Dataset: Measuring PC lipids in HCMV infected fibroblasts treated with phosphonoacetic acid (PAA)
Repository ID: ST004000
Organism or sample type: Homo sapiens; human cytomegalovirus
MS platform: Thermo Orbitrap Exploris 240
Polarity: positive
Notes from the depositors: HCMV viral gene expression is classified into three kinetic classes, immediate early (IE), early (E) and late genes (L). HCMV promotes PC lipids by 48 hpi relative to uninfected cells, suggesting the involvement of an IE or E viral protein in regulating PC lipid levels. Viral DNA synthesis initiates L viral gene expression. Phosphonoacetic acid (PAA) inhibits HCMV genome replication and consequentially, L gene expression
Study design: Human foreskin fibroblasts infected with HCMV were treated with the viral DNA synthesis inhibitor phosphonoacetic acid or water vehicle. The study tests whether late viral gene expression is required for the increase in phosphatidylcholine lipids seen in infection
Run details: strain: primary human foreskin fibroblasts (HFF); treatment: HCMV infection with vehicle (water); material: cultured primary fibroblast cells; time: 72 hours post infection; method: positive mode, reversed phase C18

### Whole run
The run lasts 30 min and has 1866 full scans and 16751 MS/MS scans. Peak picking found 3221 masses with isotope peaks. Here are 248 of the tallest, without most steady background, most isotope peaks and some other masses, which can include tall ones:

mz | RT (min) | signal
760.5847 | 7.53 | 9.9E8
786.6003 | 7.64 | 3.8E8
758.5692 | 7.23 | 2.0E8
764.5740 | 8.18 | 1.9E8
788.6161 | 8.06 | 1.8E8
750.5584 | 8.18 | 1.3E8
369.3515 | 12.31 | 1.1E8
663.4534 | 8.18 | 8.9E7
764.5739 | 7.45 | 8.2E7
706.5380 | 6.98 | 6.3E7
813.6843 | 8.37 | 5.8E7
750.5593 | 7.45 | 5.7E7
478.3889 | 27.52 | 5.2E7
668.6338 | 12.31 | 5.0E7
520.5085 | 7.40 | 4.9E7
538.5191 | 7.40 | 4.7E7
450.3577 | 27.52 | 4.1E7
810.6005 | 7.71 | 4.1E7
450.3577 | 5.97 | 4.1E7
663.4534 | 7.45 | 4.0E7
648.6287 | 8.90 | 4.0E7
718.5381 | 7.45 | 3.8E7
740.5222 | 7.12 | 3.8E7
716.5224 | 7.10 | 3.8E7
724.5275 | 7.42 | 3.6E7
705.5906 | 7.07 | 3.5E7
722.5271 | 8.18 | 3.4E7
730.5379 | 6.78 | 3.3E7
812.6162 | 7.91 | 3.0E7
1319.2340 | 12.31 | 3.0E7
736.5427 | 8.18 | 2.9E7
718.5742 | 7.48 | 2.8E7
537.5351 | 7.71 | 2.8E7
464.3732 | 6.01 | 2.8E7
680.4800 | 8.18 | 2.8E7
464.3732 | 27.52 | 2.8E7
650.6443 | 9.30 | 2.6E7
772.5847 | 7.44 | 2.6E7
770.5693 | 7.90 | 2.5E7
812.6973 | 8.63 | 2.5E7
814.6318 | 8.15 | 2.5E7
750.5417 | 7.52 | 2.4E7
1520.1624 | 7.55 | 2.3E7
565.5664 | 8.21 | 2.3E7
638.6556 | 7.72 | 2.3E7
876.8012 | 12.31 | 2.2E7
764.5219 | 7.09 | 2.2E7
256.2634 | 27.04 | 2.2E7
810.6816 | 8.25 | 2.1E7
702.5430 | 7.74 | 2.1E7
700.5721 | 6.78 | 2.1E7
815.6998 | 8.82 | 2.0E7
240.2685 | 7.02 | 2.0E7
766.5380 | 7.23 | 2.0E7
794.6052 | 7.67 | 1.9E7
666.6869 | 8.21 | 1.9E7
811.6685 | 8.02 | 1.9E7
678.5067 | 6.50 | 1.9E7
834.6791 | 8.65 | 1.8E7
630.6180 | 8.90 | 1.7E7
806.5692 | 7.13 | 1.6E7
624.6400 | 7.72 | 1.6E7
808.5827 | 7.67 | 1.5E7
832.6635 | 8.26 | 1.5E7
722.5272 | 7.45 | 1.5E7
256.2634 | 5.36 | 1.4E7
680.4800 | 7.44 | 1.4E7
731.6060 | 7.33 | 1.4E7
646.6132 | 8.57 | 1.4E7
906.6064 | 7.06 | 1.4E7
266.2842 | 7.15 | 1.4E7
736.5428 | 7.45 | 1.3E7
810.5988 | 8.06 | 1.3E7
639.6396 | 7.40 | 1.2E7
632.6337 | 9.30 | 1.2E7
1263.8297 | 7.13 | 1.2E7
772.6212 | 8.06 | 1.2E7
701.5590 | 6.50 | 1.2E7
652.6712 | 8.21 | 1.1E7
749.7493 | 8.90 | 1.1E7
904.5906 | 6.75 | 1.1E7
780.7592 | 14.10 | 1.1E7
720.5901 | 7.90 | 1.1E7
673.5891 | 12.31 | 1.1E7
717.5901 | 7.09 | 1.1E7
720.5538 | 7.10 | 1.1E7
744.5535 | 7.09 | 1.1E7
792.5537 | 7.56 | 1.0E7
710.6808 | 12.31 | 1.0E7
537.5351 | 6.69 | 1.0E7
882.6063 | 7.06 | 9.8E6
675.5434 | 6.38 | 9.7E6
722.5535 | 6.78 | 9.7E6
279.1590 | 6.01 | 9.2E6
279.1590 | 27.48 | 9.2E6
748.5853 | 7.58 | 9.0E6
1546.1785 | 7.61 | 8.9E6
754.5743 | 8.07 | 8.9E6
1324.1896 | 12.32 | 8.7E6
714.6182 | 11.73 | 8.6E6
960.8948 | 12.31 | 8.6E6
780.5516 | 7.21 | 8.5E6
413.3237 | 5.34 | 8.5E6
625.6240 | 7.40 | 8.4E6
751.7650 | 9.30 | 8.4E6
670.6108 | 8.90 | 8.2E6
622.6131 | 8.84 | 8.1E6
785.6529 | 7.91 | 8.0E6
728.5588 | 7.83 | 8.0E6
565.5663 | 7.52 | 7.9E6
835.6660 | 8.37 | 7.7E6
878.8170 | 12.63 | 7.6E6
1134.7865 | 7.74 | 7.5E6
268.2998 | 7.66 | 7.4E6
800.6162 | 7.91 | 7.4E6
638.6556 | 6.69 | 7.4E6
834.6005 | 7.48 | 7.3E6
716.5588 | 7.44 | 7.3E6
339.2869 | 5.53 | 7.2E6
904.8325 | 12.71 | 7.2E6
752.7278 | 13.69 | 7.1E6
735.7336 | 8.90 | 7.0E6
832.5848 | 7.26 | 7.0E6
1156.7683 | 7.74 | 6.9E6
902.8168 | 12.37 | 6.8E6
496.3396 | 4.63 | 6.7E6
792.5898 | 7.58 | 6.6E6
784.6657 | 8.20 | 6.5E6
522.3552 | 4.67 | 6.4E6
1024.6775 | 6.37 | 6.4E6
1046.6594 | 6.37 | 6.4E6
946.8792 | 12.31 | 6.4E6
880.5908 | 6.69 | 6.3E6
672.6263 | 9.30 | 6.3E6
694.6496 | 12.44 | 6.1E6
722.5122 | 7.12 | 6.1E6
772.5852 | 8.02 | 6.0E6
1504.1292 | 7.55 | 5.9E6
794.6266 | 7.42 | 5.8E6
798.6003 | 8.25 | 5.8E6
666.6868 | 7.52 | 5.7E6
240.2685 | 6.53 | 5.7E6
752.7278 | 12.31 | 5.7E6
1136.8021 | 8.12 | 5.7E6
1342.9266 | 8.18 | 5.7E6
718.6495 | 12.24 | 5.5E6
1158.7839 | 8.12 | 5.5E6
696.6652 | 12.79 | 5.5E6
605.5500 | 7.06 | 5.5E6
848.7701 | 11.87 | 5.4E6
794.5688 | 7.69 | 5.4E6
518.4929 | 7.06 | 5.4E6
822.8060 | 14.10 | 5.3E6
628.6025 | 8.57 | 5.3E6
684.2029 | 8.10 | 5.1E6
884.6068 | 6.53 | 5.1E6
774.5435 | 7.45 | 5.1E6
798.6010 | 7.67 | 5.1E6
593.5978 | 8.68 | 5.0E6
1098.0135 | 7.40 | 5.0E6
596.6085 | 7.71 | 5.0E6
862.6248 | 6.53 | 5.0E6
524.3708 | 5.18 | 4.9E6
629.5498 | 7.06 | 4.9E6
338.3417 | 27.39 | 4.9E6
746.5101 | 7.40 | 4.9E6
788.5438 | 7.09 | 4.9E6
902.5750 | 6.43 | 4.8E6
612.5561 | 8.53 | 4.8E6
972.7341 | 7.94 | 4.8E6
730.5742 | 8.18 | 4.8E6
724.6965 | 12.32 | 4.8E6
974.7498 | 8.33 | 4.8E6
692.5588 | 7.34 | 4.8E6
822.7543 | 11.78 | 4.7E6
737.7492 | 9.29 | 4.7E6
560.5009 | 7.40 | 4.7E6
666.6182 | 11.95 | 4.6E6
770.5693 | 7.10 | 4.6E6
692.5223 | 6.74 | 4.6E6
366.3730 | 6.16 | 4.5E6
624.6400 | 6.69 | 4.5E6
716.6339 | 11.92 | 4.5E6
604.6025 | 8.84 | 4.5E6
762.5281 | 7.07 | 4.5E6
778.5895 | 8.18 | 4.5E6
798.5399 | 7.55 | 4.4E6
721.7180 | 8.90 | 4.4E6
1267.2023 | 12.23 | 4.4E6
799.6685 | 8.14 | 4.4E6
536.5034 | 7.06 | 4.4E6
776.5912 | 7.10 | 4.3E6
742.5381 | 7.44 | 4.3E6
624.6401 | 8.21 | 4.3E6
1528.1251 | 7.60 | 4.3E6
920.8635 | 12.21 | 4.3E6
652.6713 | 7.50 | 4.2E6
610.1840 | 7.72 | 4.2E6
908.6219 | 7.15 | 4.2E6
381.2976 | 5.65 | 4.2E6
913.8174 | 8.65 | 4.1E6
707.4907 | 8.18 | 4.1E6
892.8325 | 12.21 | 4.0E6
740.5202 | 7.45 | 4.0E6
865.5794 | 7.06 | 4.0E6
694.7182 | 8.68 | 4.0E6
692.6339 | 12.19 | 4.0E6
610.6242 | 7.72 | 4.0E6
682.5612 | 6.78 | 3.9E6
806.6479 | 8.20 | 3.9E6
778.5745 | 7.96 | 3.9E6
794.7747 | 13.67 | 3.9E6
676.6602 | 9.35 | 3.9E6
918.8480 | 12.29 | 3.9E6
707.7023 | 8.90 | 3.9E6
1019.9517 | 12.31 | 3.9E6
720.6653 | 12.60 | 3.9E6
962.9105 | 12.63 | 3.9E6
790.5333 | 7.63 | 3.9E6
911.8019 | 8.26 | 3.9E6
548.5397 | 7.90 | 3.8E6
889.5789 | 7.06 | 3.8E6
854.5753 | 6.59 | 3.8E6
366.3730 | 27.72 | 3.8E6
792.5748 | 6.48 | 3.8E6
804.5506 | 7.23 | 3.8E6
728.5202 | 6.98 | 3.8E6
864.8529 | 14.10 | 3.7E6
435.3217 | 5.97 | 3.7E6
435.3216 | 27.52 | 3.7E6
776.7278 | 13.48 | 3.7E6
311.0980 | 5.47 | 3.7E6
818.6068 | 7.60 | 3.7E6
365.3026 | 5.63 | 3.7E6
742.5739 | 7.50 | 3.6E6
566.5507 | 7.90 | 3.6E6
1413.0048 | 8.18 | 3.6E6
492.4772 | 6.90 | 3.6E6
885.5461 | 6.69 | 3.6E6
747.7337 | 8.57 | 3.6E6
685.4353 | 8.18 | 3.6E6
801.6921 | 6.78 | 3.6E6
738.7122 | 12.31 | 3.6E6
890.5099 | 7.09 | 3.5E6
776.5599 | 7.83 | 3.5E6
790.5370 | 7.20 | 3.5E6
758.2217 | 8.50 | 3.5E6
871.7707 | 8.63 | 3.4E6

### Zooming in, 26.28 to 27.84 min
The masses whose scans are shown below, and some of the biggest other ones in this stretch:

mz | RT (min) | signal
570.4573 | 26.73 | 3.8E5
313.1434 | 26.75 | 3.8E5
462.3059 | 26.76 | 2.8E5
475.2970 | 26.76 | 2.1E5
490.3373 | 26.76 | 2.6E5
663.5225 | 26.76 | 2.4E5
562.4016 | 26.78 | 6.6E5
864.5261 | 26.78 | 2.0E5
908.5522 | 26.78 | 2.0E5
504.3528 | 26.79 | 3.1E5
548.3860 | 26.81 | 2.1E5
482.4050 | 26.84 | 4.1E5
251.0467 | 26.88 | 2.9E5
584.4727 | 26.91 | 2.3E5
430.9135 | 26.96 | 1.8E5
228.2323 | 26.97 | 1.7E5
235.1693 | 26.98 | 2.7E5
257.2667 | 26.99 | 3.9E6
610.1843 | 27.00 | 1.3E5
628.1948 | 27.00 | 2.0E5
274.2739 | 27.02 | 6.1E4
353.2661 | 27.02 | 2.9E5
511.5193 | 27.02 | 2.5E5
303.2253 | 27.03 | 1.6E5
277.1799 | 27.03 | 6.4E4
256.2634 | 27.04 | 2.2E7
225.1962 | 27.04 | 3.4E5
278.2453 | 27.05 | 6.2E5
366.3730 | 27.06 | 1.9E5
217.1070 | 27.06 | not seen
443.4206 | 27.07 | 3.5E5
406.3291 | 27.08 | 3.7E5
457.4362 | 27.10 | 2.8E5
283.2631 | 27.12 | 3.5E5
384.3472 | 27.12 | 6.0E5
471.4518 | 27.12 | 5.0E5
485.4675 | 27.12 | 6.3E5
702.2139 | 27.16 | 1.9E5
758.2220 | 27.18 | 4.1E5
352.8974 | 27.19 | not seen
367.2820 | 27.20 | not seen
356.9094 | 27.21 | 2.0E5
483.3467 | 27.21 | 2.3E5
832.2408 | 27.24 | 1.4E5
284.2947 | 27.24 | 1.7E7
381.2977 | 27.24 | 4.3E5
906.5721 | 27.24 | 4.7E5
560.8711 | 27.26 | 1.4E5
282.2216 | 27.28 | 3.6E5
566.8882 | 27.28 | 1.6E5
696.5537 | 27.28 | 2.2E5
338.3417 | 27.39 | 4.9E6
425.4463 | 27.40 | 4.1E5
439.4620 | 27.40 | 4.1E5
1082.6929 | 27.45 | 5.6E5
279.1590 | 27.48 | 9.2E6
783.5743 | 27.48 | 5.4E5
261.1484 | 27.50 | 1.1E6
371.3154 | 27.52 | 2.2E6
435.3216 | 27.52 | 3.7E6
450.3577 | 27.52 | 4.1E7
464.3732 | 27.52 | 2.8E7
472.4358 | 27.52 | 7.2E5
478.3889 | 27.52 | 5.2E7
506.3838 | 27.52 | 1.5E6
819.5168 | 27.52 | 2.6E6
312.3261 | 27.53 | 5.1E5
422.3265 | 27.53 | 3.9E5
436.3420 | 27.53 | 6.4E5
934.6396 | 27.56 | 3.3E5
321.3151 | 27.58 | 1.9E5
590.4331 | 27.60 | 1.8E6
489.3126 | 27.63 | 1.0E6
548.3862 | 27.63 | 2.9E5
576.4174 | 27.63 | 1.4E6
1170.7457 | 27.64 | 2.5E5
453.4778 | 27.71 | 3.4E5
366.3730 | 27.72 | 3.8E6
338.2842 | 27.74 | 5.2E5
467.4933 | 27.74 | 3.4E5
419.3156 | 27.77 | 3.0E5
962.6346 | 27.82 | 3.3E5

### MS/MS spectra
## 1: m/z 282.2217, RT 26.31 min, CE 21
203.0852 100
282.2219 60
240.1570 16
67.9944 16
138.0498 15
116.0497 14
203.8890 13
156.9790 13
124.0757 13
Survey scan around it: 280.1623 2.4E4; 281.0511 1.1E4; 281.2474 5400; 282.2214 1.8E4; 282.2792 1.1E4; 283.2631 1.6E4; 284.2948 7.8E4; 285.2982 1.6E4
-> Formula: undetermined. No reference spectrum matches.

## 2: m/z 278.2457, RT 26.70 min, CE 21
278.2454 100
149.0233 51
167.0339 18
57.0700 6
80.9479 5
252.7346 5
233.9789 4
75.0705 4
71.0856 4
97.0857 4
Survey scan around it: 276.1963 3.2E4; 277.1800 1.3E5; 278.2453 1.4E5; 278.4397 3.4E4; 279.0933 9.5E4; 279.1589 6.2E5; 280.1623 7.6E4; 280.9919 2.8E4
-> Ion formula probably C16H33NNaO+. Another ion of the same compound would help confirm this.

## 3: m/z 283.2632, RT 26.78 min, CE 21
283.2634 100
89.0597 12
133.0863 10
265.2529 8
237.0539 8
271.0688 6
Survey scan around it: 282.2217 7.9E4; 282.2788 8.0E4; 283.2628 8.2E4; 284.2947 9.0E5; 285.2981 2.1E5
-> Likely formula C18H34O2 ([M+H]+, ion C18H35O2+).

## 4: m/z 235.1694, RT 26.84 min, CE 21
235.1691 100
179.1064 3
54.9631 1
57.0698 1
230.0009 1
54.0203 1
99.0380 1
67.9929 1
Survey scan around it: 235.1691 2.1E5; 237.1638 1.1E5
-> Likely formula C15H22O2 ([M+H]+, ion C15H23O2+).

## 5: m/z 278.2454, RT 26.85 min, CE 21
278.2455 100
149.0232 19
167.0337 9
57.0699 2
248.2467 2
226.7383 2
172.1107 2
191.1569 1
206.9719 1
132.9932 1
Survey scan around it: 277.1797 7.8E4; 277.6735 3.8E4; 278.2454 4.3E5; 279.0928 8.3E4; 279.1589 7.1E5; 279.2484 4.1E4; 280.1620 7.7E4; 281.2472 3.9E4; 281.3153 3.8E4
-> Ion formula probably C16H33NNaO+. Another ion of the same compound would help confirm this.

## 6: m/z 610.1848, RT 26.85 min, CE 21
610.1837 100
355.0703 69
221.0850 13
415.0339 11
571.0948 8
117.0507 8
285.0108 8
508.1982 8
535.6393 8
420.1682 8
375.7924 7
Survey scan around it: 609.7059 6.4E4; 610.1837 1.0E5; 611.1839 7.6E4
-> Likely siloxane background ion. A better scan would help confirm this. Confidence 0.93.

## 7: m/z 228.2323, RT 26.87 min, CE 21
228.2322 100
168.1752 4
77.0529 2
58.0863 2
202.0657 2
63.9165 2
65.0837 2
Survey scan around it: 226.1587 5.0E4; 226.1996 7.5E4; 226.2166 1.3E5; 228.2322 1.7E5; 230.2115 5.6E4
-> Likely formula C14H29NO ([M+H]+, ion C14H30NO+).

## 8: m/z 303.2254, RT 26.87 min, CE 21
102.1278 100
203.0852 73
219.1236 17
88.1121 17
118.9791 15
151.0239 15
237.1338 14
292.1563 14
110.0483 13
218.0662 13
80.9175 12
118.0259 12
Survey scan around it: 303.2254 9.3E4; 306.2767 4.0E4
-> Formula: undetermined. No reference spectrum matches.

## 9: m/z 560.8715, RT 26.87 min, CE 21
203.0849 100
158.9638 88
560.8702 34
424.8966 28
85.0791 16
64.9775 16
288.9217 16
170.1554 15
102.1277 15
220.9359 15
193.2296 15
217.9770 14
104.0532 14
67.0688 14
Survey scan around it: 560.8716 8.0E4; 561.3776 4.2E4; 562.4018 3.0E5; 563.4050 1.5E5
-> Likely inorganic or metal-containing ion. A better scan would help confirm this. Confidence 0.78.

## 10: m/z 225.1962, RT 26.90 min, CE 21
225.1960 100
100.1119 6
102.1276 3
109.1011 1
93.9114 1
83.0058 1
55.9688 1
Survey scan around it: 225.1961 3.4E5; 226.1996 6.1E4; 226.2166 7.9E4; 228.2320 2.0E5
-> Tentatively Dicyclohexylurea, O=C(NC1CCCCC1)NC1CCCCC1 (C13H24N2O, [M+H]+). Confidence 0.52.
Chance of each structure for C13H24N2O [M+H]+:
- Dicyclohexylurea, O=C(NC1CCCCC1)NC1CCCCC1, p=52%
- not listed, p=48%
Fragment ions:
- 100.1119 C6H14N+ (loss of C7H11NO)
- 102.1276 C6H16N+ (loss of C7H9NO)
- 109.1011 C8H13+ (loss of C5H12N2O)
- 225.1960 C13H25N2O+ (precursor)

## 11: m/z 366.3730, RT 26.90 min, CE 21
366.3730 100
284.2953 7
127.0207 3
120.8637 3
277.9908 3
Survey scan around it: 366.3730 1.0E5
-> Ion formula probably C24H48NO+.

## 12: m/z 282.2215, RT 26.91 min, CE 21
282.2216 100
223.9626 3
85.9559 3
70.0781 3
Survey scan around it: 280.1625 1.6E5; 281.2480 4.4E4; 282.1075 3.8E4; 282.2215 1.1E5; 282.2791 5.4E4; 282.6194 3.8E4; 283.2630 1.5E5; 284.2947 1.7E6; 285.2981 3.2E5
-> Ion formula probably C20H28N+. The spectrum may be mixed.

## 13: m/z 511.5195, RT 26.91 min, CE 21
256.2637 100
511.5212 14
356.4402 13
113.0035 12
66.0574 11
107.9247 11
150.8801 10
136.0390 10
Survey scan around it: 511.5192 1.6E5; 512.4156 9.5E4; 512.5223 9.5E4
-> This mass peaks at the same time as that of scan 2, and together they fit one molecule, C16H33NO, as [M+Na]+ there and [2M+H]+ here. The ion is then C32H67N2O2+.
Fragment ions:
- 256.2637 C16H34NO+
- 511.5212 C32H67N2O2+ (precursor)

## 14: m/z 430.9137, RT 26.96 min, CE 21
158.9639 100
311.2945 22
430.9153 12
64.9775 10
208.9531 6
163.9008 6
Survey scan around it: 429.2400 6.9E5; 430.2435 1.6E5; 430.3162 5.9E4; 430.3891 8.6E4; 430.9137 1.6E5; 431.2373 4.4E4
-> Likely salt cluster ion. Confidence 0.65. The spectrum may be mixed.

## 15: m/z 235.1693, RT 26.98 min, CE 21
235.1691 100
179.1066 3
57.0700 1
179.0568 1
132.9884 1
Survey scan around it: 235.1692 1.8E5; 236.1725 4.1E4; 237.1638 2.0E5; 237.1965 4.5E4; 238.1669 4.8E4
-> Likely formula C15H22O2 ([M+H]+, ion C15H23O2+). Confidence 0.78.
Chance of each structure for C15H22O2 [M+H]+:
- 3,5-Ditert-butyl-4-hydroxybenzaldehyde, CC(C)(C)c1cc(C=O)cc(C(C)(C)C)c1O, p=18%
- 3,5-Di-tert-butylsalicylaldehyde, CC(C)(C)c1cc(C=O)c(O)c(C(C)(C)C)c1, p=11%
- butan-2-yl 4-tert-butylbenzoate, CCC(C)OC(=O)c1ccc(C(C)(C)C)cc1, p=5%
- not listed, p=66%
Fragment ions:
- 57.0700 C4H9+ (loss of C11H14O2)
- 179.1066 C11H15O2+ (loss of C4H8)
- 235.1691 C15H23O2+ (precursor)

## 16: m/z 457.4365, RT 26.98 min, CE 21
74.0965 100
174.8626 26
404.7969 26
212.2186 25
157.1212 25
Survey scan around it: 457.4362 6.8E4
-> Ion formula probably C27H57N2O3+. A better scan would help confirm this.

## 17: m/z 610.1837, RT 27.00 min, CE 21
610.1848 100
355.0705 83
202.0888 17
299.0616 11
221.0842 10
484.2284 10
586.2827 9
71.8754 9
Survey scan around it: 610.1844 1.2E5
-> Likely siloxane background ion. A better scan would help confirm this. Confidence 0.93.

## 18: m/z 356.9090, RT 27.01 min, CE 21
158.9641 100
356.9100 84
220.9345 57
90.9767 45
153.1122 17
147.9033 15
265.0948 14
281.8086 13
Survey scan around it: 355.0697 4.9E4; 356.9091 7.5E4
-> Likely inorganic or metal-containing ion. Confidence 0.80.

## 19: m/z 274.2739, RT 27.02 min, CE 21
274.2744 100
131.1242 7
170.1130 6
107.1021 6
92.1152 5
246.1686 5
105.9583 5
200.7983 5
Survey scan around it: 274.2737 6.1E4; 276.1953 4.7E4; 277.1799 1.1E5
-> Ion formula probably C16H36NO2+.

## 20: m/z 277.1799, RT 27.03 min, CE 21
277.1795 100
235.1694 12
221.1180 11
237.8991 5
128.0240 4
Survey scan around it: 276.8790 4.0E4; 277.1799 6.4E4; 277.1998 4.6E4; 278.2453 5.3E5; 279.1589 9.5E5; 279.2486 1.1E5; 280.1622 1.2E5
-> Ion formula probably C17H25O3+. Confidence 0.90. The spectrum may be mixed.
Fragment ions:
- 221.1180 C13H17O3+ (loss of C4H8)
- 235.1694 C15H23O2+ (loss of C2H2O)
- 277.1795 C17H25O3+ (precursor)

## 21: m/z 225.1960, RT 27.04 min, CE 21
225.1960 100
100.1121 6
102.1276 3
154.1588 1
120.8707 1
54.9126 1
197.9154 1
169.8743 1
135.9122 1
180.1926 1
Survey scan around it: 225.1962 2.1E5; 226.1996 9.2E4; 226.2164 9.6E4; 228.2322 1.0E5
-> Formula: undetermined. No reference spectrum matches.

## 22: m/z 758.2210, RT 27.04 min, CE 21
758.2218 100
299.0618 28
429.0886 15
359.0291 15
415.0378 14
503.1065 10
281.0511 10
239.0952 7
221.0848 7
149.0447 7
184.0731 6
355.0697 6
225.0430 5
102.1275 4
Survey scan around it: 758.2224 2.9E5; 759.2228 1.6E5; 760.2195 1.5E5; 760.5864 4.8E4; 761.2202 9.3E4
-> Formula: undetermined. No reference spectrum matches.

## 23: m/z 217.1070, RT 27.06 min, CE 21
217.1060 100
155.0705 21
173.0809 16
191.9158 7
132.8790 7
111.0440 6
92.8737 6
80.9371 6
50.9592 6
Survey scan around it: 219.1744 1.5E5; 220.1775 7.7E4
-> Ion formula probably C10H17O5+. This spectrum alone may not be enough to confirm it. Confidence 0.80.
Chance of each structure:
- bis(2-hydroxyethyl) hexanedioate, O=C(CCCCC(=O)OCCO)OCCO as [M+H-H2O]+, p=10%
- Lactone G (AA-DEG), O=C1CCCCC(=O)OCCOCCO1 as [M+H]+, p=10%
- 6-[2-(2-hydroxyethoxy)ethoxy]-6-oxohexanoic acid, O=C(O)CCCCC(=O)OCCOCCO as [M+H-H2O]+, p=7%
- not listed, p=73%
Fragment ions:
- 111.0440 C6H7O2+ (loss of C4H10O3)
- 155.0705 C8H11O3+ (loss of C2H6O2)
- 173.0809 C8H13O4+ (loss of C2H4O)
- 217.1060 C10H17O5+ (precursor)

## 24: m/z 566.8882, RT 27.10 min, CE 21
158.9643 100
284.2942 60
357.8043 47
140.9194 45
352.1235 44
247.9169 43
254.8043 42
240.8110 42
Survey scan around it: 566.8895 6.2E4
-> Likely salt cluster ion. Confidence 0.65.

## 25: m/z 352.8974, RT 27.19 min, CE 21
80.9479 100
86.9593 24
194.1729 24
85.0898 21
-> Likely inorganic or metal-containing ion. Confidence 0.65.

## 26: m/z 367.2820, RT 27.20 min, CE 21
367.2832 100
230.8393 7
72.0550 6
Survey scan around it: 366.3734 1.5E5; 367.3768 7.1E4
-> Ion formula probably C20H40NaO4+. Another ion of the same compound would help confirm this.

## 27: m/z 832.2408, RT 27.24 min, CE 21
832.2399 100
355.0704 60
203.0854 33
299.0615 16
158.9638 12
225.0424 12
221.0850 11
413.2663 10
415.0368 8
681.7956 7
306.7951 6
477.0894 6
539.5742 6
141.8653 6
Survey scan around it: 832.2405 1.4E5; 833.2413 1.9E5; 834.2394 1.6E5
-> Likely siloxane background ion. Confidence 0.95.

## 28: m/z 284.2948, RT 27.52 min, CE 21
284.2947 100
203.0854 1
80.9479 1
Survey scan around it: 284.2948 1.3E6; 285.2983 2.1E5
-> Ion formula probably C18H38NO+. May be an in-source fragment.

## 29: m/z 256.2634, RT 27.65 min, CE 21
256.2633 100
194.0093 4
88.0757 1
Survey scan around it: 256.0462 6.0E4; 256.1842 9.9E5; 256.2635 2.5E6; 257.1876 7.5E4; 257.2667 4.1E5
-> This mass peaks at the same time as that of scan 2, and the two masses fit one molecule, C16H33NO, as [M+Na]+ there and [M+H]+ here. The ion is then C16H34NO+.

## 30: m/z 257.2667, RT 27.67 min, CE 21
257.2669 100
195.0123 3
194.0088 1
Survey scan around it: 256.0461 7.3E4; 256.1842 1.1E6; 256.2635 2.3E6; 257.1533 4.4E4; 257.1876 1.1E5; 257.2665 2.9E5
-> Ion formula probably C16H34NO+. The selected precursor is its M+1 isotope peak.

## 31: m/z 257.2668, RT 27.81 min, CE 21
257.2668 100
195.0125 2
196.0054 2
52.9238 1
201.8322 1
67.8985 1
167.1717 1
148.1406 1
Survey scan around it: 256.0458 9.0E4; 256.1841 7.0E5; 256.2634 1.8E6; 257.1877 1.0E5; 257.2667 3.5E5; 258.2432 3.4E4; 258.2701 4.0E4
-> Ion formula probably C16H34NO+. The selected precursor is its M+1 isotope peak.

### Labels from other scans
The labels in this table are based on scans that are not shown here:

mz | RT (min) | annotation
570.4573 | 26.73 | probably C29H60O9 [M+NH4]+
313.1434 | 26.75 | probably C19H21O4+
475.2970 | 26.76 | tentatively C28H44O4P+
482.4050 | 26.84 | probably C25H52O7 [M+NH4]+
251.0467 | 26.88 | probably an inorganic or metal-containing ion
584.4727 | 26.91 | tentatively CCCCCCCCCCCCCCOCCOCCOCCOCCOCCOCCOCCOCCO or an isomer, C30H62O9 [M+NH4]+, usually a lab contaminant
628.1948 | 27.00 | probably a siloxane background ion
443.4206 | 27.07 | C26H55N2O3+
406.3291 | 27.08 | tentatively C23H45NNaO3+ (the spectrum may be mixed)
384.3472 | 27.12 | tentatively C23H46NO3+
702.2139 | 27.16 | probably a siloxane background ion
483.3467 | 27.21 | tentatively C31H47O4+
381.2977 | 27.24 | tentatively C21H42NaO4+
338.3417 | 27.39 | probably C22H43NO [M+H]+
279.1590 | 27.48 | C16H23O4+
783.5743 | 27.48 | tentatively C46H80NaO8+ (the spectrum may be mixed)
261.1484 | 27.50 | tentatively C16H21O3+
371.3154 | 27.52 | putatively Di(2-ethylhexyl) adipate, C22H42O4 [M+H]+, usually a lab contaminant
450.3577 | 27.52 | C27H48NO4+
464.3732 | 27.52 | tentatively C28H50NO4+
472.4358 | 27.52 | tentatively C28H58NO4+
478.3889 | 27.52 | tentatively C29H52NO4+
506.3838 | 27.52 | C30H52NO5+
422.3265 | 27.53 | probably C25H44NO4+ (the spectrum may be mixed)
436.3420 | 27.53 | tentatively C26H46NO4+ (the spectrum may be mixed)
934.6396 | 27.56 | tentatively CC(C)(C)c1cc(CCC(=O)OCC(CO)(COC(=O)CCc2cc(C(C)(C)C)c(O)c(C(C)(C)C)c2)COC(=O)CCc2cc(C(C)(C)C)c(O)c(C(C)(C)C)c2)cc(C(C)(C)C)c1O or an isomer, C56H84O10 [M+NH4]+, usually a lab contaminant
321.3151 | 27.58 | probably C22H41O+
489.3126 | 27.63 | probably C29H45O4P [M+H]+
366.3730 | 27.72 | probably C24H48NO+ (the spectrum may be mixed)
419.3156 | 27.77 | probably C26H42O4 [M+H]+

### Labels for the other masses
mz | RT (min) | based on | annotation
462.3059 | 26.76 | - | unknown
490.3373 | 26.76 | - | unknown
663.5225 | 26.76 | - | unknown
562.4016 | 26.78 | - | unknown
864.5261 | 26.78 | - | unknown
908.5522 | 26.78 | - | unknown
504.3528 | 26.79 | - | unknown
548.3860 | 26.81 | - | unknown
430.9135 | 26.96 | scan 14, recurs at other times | probably a salt cluster ion (perhaps background, or a peak's tail)
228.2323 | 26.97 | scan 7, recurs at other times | probably C14H29NO [M+H]+ (perhaps background, or a peak's tail)
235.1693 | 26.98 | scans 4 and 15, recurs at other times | probably C15H22O2 [M+H]+ (perhaps background, or a peak's tail)
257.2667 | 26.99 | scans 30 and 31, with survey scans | probably an isotope peak of 256.2634
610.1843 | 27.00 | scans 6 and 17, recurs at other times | probably a siloxane background ion (perhaps background, or a peak's tail)
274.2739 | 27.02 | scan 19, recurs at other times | tentatively C16H36NO2+ (perhaps background, or a peak's tail)
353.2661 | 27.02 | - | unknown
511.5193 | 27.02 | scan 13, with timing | probably [2M+H]+ of the molecule that gives 256.2634 (C16H33NO)
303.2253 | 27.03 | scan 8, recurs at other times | unknown (perhaps background, or a peak's tail)
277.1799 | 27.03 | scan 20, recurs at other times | tentatively C17H25O3+ (the spectrum may be mixed) (perhaps background, or a peak's tail)
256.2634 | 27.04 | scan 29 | probably C16H34NO+, which with 278.2453 and 511.5193 fits [M+H]+ of C16H33NO
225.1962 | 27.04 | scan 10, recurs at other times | tentatively Dicyclohexylurea, C13H24N2O [M+H]+, usually a lab contaminant (perhaps background, or a peak's tail)
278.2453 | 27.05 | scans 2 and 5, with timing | probably [M+Na]+ of the molecule that gives 256.2634 (C16H33NO)
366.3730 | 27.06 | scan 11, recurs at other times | tentatively C24H48NO+ (perhaps background, or a peak's tail)
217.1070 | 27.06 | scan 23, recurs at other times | tentatively C10H17O5+ (not in the survey scan, so doubtful) (perhaps background, or a peak's tail)
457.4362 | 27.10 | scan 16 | tentatively C27H57N2O3+
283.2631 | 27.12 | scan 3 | probably C18H34O2 [M+H]+
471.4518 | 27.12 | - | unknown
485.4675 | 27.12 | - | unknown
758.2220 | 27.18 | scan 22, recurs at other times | unknown (perhaps background, or a peak's tail)
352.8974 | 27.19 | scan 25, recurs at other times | probably an inorganic or metal-containing ion (not in the survey scan, so doubtful) (perhaps background, or a peak's tail)
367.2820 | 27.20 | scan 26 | tentatively C20H40NaO4+ (not in the survey scan, so doubtful)
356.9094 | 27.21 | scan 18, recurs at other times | probably an inorganic or metal-containing ion (perhaps background, or a peak's tail)
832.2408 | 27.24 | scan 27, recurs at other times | probably a siloxane background ion (perhaps background, or a peak's tail)
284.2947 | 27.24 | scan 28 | tentatively C18H38NO+
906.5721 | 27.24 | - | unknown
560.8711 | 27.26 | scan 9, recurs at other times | probably an inorganic or metal-containing ion (perhaps background, or a peak's tail)
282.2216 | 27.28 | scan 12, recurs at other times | tentatively C20H28N+ (the spectrum may be mixed) (perhaps background, or a peak's tail)
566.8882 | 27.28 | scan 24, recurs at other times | probably a salt cluster ion (perhaps background, or a peak's tail)
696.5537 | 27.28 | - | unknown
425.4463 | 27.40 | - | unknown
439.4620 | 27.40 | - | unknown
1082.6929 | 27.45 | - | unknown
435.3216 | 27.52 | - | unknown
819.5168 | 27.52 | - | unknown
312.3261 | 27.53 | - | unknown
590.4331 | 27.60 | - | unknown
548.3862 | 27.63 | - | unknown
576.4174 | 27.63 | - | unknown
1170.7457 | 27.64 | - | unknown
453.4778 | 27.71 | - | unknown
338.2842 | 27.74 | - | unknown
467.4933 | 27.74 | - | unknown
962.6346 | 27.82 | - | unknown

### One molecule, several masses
- At 27.04 min, 3 masses probably come from one molecule, C16H33NO: 256.2634 [M+H]+, 278.2453 [M+Na]+ and 511.5193 [2M+H]+.